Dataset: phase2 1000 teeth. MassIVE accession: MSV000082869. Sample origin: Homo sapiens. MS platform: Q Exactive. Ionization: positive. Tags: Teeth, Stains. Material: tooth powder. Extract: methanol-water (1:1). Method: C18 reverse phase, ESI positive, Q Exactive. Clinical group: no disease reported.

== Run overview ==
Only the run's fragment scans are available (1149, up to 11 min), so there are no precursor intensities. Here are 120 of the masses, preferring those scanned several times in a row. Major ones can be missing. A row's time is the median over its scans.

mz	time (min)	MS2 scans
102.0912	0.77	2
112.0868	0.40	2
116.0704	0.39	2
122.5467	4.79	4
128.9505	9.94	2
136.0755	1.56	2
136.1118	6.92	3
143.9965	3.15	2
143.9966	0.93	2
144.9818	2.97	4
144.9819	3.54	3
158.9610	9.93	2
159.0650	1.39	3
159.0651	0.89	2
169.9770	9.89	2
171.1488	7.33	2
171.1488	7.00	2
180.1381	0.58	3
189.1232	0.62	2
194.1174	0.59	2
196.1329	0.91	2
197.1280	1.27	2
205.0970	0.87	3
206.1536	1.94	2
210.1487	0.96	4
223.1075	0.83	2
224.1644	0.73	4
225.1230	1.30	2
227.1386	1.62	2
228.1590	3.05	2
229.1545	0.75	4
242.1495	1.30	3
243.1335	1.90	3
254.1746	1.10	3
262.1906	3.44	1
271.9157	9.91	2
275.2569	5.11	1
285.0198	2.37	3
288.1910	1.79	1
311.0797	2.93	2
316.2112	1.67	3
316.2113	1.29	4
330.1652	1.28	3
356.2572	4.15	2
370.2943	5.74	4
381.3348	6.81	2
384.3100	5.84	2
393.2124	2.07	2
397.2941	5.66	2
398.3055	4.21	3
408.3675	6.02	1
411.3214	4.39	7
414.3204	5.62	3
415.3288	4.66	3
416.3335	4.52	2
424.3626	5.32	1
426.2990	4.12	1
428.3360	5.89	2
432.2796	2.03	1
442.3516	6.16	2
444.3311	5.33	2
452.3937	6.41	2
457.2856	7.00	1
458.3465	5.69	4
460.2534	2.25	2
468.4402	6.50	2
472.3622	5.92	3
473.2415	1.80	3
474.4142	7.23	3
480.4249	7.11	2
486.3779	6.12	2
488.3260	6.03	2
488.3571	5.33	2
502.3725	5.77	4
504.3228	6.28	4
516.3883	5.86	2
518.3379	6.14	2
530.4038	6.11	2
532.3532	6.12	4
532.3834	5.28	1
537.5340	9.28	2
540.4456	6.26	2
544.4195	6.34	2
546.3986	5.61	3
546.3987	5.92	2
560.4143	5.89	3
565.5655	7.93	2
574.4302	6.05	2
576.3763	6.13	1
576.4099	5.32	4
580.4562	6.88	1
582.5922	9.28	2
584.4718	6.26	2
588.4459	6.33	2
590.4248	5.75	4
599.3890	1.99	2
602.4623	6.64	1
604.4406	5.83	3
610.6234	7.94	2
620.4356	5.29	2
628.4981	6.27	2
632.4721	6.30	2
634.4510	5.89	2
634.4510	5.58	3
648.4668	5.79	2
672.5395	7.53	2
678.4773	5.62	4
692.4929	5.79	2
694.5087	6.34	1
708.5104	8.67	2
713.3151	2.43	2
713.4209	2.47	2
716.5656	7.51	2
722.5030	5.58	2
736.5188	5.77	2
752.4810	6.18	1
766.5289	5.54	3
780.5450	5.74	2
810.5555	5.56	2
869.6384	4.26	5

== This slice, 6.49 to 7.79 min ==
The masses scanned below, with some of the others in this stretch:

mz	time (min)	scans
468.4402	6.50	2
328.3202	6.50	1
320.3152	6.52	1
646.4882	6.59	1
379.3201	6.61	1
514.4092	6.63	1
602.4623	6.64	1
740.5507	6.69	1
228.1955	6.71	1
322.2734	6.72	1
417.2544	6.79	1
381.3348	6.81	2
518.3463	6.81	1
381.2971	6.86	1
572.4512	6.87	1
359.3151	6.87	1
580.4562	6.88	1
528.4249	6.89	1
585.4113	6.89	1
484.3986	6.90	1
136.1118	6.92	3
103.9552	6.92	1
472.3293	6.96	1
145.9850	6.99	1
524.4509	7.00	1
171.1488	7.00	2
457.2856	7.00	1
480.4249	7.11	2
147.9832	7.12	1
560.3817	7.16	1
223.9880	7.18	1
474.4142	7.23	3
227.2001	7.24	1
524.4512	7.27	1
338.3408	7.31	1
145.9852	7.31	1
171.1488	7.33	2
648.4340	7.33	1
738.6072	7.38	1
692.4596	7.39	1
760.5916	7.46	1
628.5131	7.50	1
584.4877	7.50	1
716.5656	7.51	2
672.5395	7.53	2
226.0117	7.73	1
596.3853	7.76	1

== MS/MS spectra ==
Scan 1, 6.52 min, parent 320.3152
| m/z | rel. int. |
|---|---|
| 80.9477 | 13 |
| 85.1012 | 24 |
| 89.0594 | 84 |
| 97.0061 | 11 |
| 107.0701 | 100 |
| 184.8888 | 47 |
Ion formula probably C18H42NO3+.
Assigned peaks:
  85.1012 = C6H13+
  107.0701 = C4H11O3+
Ranked candidates for C18H38O3 [M+NH4]+:
  2-(2-tetradecoxyethoxy)ethanol, CCCCCCCCCCCCCCOCCOCCO 51%
  not listed 49%

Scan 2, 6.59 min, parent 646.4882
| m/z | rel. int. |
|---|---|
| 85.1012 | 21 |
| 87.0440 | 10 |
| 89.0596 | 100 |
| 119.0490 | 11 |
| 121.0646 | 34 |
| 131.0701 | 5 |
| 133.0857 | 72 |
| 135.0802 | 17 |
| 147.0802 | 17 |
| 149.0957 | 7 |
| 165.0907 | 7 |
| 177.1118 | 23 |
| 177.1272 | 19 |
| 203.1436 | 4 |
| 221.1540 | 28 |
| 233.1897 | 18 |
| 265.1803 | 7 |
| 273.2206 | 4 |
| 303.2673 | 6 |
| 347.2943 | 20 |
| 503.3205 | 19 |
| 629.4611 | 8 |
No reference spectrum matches. Tentative formulas, best first: C35H68NO9+, score 0.79. Top candidate: [M+NH4]+ of C35H64O9. If C35H68NO9+: fragment formulas: 629.4611 C35H65O9+, 503.3205 C26H47O9+, 347.2943 C23H39O2+, 303.2673 C21H35O+, 273.2206 C19H29O+, 265.1803 C16H25O3+, 233.1897 C16H25O+, 221.1540 C14H21O2+, 177.1272 C12H17O+, 165.0907 C10H13O2+, 149.0957 C10H13O+, 147.0802 C10H11O+, 135.0802 C9H11O+, 131.0701 C6H11O3+, 121.0646 C8H9O+, 119.0490 C8H7O+, 87.0440 C4H7O2+, 85.1012 C6H13+.

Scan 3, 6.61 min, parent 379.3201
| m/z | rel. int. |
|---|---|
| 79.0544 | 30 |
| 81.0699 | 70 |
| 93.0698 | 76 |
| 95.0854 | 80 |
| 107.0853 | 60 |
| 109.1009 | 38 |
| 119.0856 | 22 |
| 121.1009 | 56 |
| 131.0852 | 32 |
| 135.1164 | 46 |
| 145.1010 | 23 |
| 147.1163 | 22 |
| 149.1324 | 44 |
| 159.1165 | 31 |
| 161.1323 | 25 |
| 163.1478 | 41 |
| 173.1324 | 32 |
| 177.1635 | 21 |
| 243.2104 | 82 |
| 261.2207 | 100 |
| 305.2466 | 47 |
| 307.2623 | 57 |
Ion C24H43O3+, likely [M+H]+ of C24H42O3; structure open.
Assigned peaks:
  79.0544 = C6H7+
  81.0699 = C6H9+
  93.0698 = C7H9+
  95.0854 = C7H11+
  107.0853 = C8H11+
  109.1009 = C8H13+
  119.0856 = C9H11+
  121.1009 = C9H13+
  131.0852 = C10H11+
  135.1164 = C10H15+
  145.1010 = C11H13+
  147.1163 = C11H15+
  149.1324 = C11H17+
  159.1165 = C12H15+
  161.1323 = C12H17+
  163.1478 = C12H19+
  173.1324 = C13H17+
  177.1635 = C13H21+
  261.2207 = C18H29O+ (C6H14O2 lost)
  305.2466 = C20H33O2+ (C4H10O lost)
  307.2623 = C20H35O2+ (C4H8O lost)
Ranked candidates for C24H42O3 [M+H]+:
  1-butoxyethyl (9Z,12Z,15Z)-octadeca-9,12,15-trienoate, CCC=CCC=CCC=CCCCCCCCC(=O)OC(C)OCCCC 9%
  CCCCCC=CCC=CCC=CCCCCC(=O)OCCOCCCC (in silico) 4%
  not listed 87%

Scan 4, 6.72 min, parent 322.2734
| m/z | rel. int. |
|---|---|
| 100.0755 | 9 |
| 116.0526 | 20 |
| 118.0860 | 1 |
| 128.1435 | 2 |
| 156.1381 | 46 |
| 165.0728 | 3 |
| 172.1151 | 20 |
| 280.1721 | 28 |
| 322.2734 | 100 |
Ion formula C20H36NO2+; adduct and structure open.

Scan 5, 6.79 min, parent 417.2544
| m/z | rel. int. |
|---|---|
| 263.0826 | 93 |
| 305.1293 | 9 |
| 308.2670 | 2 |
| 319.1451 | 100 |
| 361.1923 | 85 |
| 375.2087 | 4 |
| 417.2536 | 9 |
Ion C25H38O3P+, likely [M+H]+ of C25H37O3P; structure open. A better scan would help confirm this.
Assigned peaks:
  263.0826 = C14H16O3P+ (C11H22 lost)
  305.1293 = C17H22O3P+ (C8H16 lost)
  319.1451 = C18H24O3P+ (C7H14 lost)
  361.1923 = C21H30O3P+ (C4H8 lost)
  417.2536 = C25H38O3P+ (precursor)
Ranked candidates for C25H37O3P [M+H]+:
  CC(C)(C)c1ccc(OP(C)(=O)Oc2ccc(C(C)(C)C)cc2C(C)(C)C)cc1 (in silico) 6%
  Cc1ccc(OP(O)Oc2ccc(C(C)(C)C)cc2C(C)(C)C)c(C(C)(C)C)c1 4%
  Cc1cc(C(C)(C)C)ccc1OP(O)Oc1ccc(C(C)(C)C)cc1C(C)(C)C 3%
  not listed 87%

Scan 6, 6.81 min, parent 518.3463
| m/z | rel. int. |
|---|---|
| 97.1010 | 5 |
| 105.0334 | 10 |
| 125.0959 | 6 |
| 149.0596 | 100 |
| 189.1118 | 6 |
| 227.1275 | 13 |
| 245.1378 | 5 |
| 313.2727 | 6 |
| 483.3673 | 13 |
Ion formula probably C30H48NO6+.
Assigned peaks:
  97.1010 = C7H13+
  105.0334 = C7H5O+
  125.0959 = C8H13O+
  149.0596 = C9H9O2+
  189.1118 = C9H17O4+
  227.1275 = C12H19O4+
  245.1378 = C12H21O5+
  313.2727 = C19H37O3+

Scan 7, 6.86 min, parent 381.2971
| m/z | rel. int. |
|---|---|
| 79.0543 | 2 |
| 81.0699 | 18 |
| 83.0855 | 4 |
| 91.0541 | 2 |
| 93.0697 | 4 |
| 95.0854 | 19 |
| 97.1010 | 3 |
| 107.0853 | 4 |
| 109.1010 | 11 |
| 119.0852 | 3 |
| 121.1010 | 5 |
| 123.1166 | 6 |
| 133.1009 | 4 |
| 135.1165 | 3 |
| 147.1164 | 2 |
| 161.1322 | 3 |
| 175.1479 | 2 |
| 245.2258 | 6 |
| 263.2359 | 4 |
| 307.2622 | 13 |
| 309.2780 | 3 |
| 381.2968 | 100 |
Ion formula probably C21H42NaO4+.
Assigned peaks:
  79.0543 = C6H7+
  81.0699 = C6H9+
  83.0855 = C6H11+
  91.0541 = C7H7+
  93.0697 = C7H9+
  95.0854 = C7H11+
  97.1010 = C7H13+
  107.0853 = C8H11+
  109.1010 = C8H13+
  119.0852 = C9H11+
  121.1010 = C9H13+
  123.1166 = C9H15+
  133.1009 = C10H13+
  135.1165 = C10H15+
  147.1164 = C11H15+
  161.1322 = C12H17+
  175.1479 = C13H19+
  245.2258 = C18H29+
  263.2359 = C18H31O+
  307.2622 = C20H35O2+
  309.2780 = C20H37O2+
  381.2968 = C21H42NaO4+ (precursor)

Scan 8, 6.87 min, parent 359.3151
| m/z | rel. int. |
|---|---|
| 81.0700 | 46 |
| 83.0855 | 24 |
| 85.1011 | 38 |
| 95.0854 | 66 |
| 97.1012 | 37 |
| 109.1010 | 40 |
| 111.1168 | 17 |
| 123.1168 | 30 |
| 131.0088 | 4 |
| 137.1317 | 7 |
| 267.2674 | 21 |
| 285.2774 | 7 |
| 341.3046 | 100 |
C21H42O4, [M+H]+: MG 18:0 or an isomer (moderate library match). The spectrum gives chain length, not branching or attachment site.
Assigned peaks:
  81.0700 = C6H9+
  83.0855 = C6H11+
  85.1011 = C6H13+
  95.0854 = C7H11+
  97.1012 = C7H13+
  109.1010 = C8H13+
  111.1168 = C8H15+
  123.1168 = C9H15+
  137.1317 = C10H17+
  267.2674 = C18H35O+ (C3H8O3 lost)
  285.2774 = C18H37O2+ (C3H6O2 lost)
  341.3046 = C21H41O3+ (H2O lost)

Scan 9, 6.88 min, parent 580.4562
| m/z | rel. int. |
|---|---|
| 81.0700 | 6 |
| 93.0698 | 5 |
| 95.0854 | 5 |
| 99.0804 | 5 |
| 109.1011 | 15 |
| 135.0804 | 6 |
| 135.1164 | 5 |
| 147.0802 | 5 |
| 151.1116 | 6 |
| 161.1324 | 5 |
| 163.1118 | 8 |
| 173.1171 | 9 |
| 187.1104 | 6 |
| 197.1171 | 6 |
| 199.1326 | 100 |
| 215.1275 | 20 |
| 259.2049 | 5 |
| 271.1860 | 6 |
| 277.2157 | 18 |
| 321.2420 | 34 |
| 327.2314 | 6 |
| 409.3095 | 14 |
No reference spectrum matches. No formula scored well. Small ions: 173.1171 C9H17O3+, 163.1118 C11H15O+, 151.1116 C10H15O+, 135.0804 C9H11O+, 109.1011 C8H13+, 95.0854 C7H11+, 93.0698 C7H9+, 81.0700 C6H9+.

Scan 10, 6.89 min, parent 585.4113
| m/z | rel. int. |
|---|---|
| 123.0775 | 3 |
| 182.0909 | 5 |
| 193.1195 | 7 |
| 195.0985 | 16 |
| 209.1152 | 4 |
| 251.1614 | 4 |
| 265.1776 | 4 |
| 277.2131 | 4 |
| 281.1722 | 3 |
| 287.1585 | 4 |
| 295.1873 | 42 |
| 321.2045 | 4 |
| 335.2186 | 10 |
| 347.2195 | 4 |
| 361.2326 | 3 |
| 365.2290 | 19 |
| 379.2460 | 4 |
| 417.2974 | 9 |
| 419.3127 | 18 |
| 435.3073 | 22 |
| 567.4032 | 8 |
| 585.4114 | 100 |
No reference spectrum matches. Tentative formulas, best first: C34H58NaO6+, score 0.12. Precursor loses H2O to 567.4032.

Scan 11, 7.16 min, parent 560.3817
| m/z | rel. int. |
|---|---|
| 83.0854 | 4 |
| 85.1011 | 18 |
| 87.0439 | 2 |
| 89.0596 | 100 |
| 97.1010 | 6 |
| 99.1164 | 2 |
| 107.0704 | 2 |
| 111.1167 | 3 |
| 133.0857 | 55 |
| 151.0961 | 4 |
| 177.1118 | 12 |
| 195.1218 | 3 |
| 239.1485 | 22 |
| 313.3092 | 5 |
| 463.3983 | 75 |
Tentatively CCCCCCCCCCCCCCCCOCCOCCOCCOCCOCCOS(=O)(=O)O or a related isomer (C26H54O9S, [M+NH4]+).
Assigned peaks:
  83.0854 = C6H11+
  85.1011 = C6H13+
  89.0596 = C4H9O2+
  97.1010 = C7H13+
  133.0857 = C6H13O3+
  151.0961 = C6H15O4+
  177.1118 = C8H17O4+
  239.1485 = C10H23O6+
  313.3092 = C20H41O2+
  463.3983 = C26H55O6+ (H3NO3S lost)

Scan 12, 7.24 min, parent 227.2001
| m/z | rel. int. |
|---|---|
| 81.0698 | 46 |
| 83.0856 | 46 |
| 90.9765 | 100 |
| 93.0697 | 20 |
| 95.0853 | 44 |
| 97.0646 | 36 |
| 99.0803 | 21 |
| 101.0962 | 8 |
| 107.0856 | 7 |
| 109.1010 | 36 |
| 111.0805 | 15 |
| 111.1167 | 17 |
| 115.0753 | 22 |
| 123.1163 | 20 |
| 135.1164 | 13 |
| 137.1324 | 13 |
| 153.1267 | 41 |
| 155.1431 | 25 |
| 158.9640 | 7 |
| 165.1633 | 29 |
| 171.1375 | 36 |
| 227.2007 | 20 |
Ion C14H27O2+, likely [M+H]+ of C14H26O2; structure open.
Assigned peaks:
  81.0698 = C6H9+ (C8H18O2 lost)
  83.0856 = C6H11+ (C8H16O2 lost)
  93.0697 = C7H9+
  95.0853 = C7H11+ (C7H16O2 lost)
  97.0646 = C6H9O+ (C8H18O lost)
  99.0803 = C6H11O+ (C8H16O lost)
  101.0962 = C6H13O+ (C8H14O lost)
  107.0856 = C8H11+
  109.1010 = C8H13+ (C6H14O2 lost)
  111.0805 = C7H11O+ (C7H16O lost)
  111.1167 = C8H15+ (C6H12O2 lost)
  115.0753 = C6H11O2+ (C8H16 lost)
  123.1163 = C9H15+ (C5H12O2 lost)
  137.1324 = C10H17+ (C4H10O2 lost)
  153.1267 = C10H17O+ (C4H10O lost)
  155.1431 = C10H19O+ (C4H8O lost)
  165.1633 = C12H21+ (C2H6O2 lost)
  171.1375 = C10H19O2+ (C4H8 lost)
  227.2007 = C14H27O2+ (precursor)
Ranked candidates for C14H26O2 [M+H]+:
  1,1-Diethoxy-3,7-dimethyl-2,6-octadiene, CCOC(C=C(C)CCC=C(C)C)OCC 14%
  2-(2,6-dimethylhept-5-enyl)-4-methyl-1,3-dioxane, CC(C)=CCCC(C)CC1OCCC(C)O1 4%
  not listed 82%

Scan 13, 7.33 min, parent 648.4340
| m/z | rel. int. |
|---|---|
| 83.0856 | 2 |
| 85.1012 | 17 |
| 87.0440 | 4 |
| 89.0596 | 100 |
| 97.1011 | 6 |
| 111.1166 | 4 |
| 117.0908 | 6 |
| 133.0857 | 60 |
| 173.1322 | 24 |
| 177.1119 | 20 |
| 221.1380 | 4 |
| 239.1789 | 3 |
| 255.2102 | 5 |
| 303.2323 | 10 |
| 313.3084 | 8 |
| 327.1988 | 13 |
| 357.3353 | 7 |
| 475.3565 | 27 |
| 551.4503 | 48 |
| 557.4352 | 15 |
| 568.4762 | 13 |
Ion C30H66NO11S+, likely [M+NH4]+ of C30H62O11S; structure open.
Assigned peaks:
  85.1012 = C6H13+
  87.0440 = C4H7O2+
  89.0596 = C4H9O2+
  97.1011 = C7H13+
  117.0908 = C6H13O2+
  133.0857 = C6H13O3+
  173.1322 = C13H17+
  177.1119 = C8H17O4+
  221.1380 = C10H21O5+
  255.2102 = C19H27+
  303.2323 = C20H31O2+
  313.3084 = C20H41O2+
  327.1988 = C18H31O3S+
  357.3353 = C22H45O3+
  551.4503 = C30H63O8+ (H3NO3S lost)
Ranked candidates for C30H62O11S [M+NH4]+:
  CCCCCCCCCCCCCCCCOCCOCCOCCOCCOCCOCCOCCOS(=O)(=O)O 50%
  not listed 50%

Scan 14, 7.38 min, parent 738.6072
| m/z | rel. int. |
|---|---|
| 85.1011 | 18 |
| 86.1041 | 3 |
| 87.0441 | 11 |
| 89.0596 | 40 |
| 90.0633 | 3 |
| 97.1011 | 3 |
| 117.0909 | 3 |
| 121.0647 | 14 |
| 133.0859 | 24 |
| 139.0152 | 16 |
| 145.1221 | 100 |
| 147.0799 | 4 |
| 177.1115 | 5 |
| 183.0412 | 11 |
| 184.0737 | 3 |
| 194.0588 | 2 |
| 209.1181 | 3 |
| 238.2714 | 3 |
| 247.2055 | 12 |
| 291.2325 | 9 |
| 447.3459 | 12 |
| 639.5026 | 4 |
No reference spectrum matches. No formula scored well. Small ions: 133.0859 C6H13O3+, 121.0647 C8H9O+, 89.0596 C4H9O2+, 87.0441 C4H7O2+, 85.1011 C6H13+. Commonly read as 133.0859 (polyethylene glycol unit), 89.0596 (polyethylene glycol unit), though other structures fit.

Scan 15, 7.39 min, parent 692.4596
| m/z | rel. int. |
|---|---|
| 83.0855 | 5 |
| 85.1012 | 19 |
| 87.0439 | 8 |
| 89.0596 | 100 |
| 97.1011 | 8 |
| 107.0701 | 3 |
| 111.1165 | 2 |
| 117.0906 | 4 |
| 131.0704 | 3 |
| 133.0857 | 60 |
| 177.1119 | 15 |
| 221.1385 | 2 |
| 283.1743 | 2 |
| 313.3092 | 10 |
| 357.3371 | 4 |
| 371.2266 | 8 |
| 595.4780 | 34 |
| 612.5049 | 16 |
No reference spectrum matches. No formula scored well. Precursor loses SO3 to 612.5049. Small ions: 97.1011 C7H13+, 89.0596 C4H9O2+, 87.0439 C4H7O2+, 85.1012 C6H13+. Commonly read as 89.0596 (polyethylene glycol unit), though other structures fit.

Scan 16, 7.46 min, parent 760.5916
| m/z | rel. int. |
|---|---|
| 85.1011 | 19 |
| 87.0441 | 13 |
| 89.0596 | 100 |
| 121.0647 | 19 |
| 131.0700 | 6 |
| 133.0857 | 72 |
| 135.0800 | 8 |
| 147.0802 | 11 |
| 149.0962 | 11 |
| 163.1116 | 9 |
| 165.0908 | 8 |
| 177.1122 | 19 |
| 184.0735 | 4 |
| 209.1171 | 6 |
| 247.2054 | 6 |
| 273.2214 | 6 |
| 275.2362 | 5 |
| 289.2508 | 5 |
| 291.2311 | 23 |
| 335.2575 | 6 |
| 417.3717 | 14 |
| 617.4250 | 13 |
Ion C42H82NO10+, likely [M+NH4]+ of C42H78O10; structure open.
Assigned peaks:
  85.1011 = C6H13+
  87.0441 = C4H7O2+
  121.0647 = C8H9O+
  131.0700 = C6H11O3+
  135.0800 = C9H11O+
  147.0802 = C10H11O+
  149.0962 = C10H13O+
  163.1116 = C11H15O+
  165.0908 = C10H13O2+
  209.1171 = C12H17O3+
  247.2054 = C17H27O+
  273.2214 = C19H29O+
  275.2362 = C19H31O+
  289.2508 = C20H33O+
  291.2311 = C19H31O2+
  335.2575 = C21H35O3+
  417.3717 = C28H49O2+
  617.4250 = C33H61O10+ (C9H21N lost)
Ranked candidates for C42H78O10 [M+NH4]+:
  CCCCCCCCCCCCCCCCCCc1ccc(OCCOCCOCCOCCOCCOCCOCCOCCOCCO)cc1 12%
  CCCCCCCCCc1cccc(CCCCCCCCC)c1OCCOCCOCCOCCOCCOCCOCCOCCOCCO 7%
  CCCCCCCCCc1ccc(OCCOCCOCCOCCOCCOCCOCCOCCOCCO)c(CCCCCCCCC)c1 6%
  not listed 75%

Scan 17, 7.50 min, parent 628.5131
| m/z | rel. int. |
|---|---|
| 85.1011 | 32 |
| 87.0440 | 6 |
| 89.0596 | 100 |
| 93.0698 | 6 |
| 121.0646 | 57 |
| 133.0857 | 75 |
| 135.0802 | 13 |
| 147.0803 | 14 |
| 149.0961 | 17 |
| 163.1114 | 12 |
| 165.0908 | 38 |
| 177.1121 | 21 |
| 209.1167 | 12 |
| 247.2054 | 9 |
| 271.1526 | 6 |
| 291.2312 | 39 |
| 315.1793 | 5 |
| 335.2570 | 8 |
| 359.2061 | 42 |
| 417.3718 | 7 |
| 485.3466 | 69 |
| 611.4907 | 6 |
Tentatively CCCCCCCCCCCCCCCCCCc1ccc(OCCOCCOCCOCCOCCOCCO)cc1 or a related isomer (C36H66O7, [M+NH4]+).
Assigned peaks:
  85.1011 = C6H13+
  87.0440 = C4H7O2+
  93.0698 = C7H9+
  121.0646 = C8H9O+
  135.0802 = C9H11O+
  147.0803 = C10H11O+
  149.0961 = C10H13O+
  163.1114 = C11H15O+
  165.0908 = C10H13O2+
  209.1167 = C12H17O3+
  247.2054 = C17H27O+
  271.1526 = C14H23O5+
  291.2312 = C19H31O2+
  315.1793 = C16H27O6+
  335.2570 = C21H35O3+
  359.2061 = C18H31O7+
  485.3466 = C27H49O7+ (C9H21N lost)
Ranked candidates for C36H66O7 [M+NH4]+:
  CCCCCCCCCCCCCCCCCCc1ccc(OCCOCCOCCOCCOCCOCCO)cc1 32%
  not listed 68%

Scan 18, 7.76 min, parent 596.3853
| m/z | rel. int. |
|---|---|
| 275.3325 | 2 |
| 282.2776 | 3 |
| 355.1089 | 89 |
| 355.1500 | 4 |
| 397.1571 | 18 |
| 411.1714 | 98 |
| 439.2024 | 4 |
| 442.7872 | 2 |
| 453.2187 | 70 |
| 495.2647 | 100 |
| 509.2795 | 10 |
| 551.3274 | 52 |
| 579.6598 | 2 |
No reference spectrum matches. Tentative formulas, best first: C36H55NO4P+, score 0.21. Precursor loses C2H7N to 551.3274.

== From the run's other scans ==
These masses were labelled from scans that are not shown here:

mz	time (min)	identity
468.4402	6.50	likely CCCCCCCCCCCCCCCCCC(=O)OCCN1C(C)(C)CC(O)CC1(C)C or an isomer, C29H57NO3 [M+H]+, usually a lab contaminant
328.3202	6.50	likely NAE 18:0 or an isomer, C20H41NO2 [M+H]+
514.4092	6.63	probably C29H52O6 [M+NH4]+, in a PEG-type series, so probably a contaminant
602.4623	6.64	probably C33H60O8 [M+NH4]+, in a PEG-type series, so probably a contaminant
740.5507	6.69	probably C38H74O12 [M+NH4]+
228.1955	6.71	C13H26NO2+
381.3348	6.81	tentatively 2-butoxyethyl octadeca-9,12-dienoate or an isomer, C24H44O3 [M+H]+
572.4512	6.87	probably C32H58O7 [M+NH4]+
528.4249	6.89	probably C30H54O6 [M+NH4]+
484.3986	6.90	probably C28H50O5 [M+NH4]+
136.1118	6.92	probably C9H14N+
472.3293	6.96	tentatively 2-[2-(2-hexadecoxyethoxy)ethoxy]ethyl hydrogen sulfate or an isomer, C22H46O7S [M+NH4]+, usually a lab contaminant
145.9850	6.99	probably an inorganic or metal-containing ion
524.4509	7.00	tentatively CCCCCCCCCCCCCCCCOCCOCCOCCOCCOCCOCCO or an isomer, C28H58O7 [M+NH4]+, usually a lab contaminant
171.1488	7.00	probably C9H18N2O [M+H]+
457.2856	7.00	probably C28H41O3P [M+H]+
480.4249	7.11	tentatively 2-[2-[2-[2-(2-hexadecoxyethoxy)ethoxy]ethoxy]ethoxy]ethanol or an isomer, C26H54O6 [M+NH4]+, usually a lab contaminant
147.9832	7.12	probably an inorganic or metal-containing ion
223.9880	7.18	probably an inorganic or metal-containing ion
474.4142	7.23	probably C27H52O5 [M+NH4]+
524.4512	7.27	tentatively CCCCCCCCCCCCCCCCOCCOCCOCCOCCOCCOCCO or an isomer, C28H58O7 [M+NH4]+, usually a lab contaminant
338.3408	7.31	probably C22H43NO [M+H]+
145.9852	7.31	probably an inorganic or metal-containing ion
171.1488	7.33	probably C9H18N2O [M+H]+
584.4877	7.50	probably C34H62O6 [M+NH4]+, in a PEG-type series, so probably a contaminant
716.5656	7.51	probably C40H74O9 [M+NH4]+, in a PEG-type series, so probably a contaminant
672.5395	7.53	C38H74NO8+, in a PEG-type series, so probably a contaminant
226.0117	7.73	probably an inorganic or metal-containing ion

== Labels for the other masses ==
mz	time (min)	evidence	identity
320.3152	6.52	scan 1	tentatively C18H42NO3+, in a PEG-type series, so probably a contaminant
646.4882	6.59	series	probably an ethoxylated polymer, one of a series with steps of C2H4O
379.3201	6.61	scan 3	probably C24H42O3 [M+H]+
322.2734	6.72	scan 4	probably C20H36NO2+
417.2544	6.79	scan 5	probably C25H37O3P [M+H]+
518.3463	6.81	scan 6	tentatively C30H48NO6+
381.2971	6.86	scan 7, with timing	probably [M+Na]+ of the molecule that gives 359.3151 (tentatively MG 18:0 or an isomer)
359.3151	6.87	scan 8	tentatively MG 18:0 or an isomer, C21H42O4 [M+H]+
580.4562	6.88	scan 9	not assigned
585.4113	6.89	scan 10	not assigned
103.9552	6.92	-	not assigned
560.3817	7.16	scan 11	tentatively CCCCCCCCCCCCCCCCOCCOCCOCCOCCOCCOS(=O)(=O)O or an isomer, C26H54O9S [M+NH4]+, usually a lab contaminant
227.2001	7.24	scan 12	probably C14H26O2 [M+H]+
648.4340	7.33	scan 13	probably C30H62O11S [M+NH4]+
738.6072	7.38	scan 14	not assigned
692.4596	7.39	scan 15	not assigned
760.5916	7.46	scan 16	probably C42H78O10 [M+NH4]+, in a PEG-type series, so probably a contaminant
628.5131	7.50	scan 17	tentatively CCCCCCCCCCCCCCCCCCc1ccc(OCCOCCOCCOCCOCCOCCO)cc1 or an isomer, C36H66O7 [M+NH4]+, usually a lab contaminant
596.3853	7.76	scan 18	not assigned

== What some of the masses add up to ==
- At 6.87 min, 2 masses probably come from one molecule, tentatively MG 18:0 or an isomer (C21H42O4): 359.3151 [M+H]+ and 381.2971 [M+Na]+.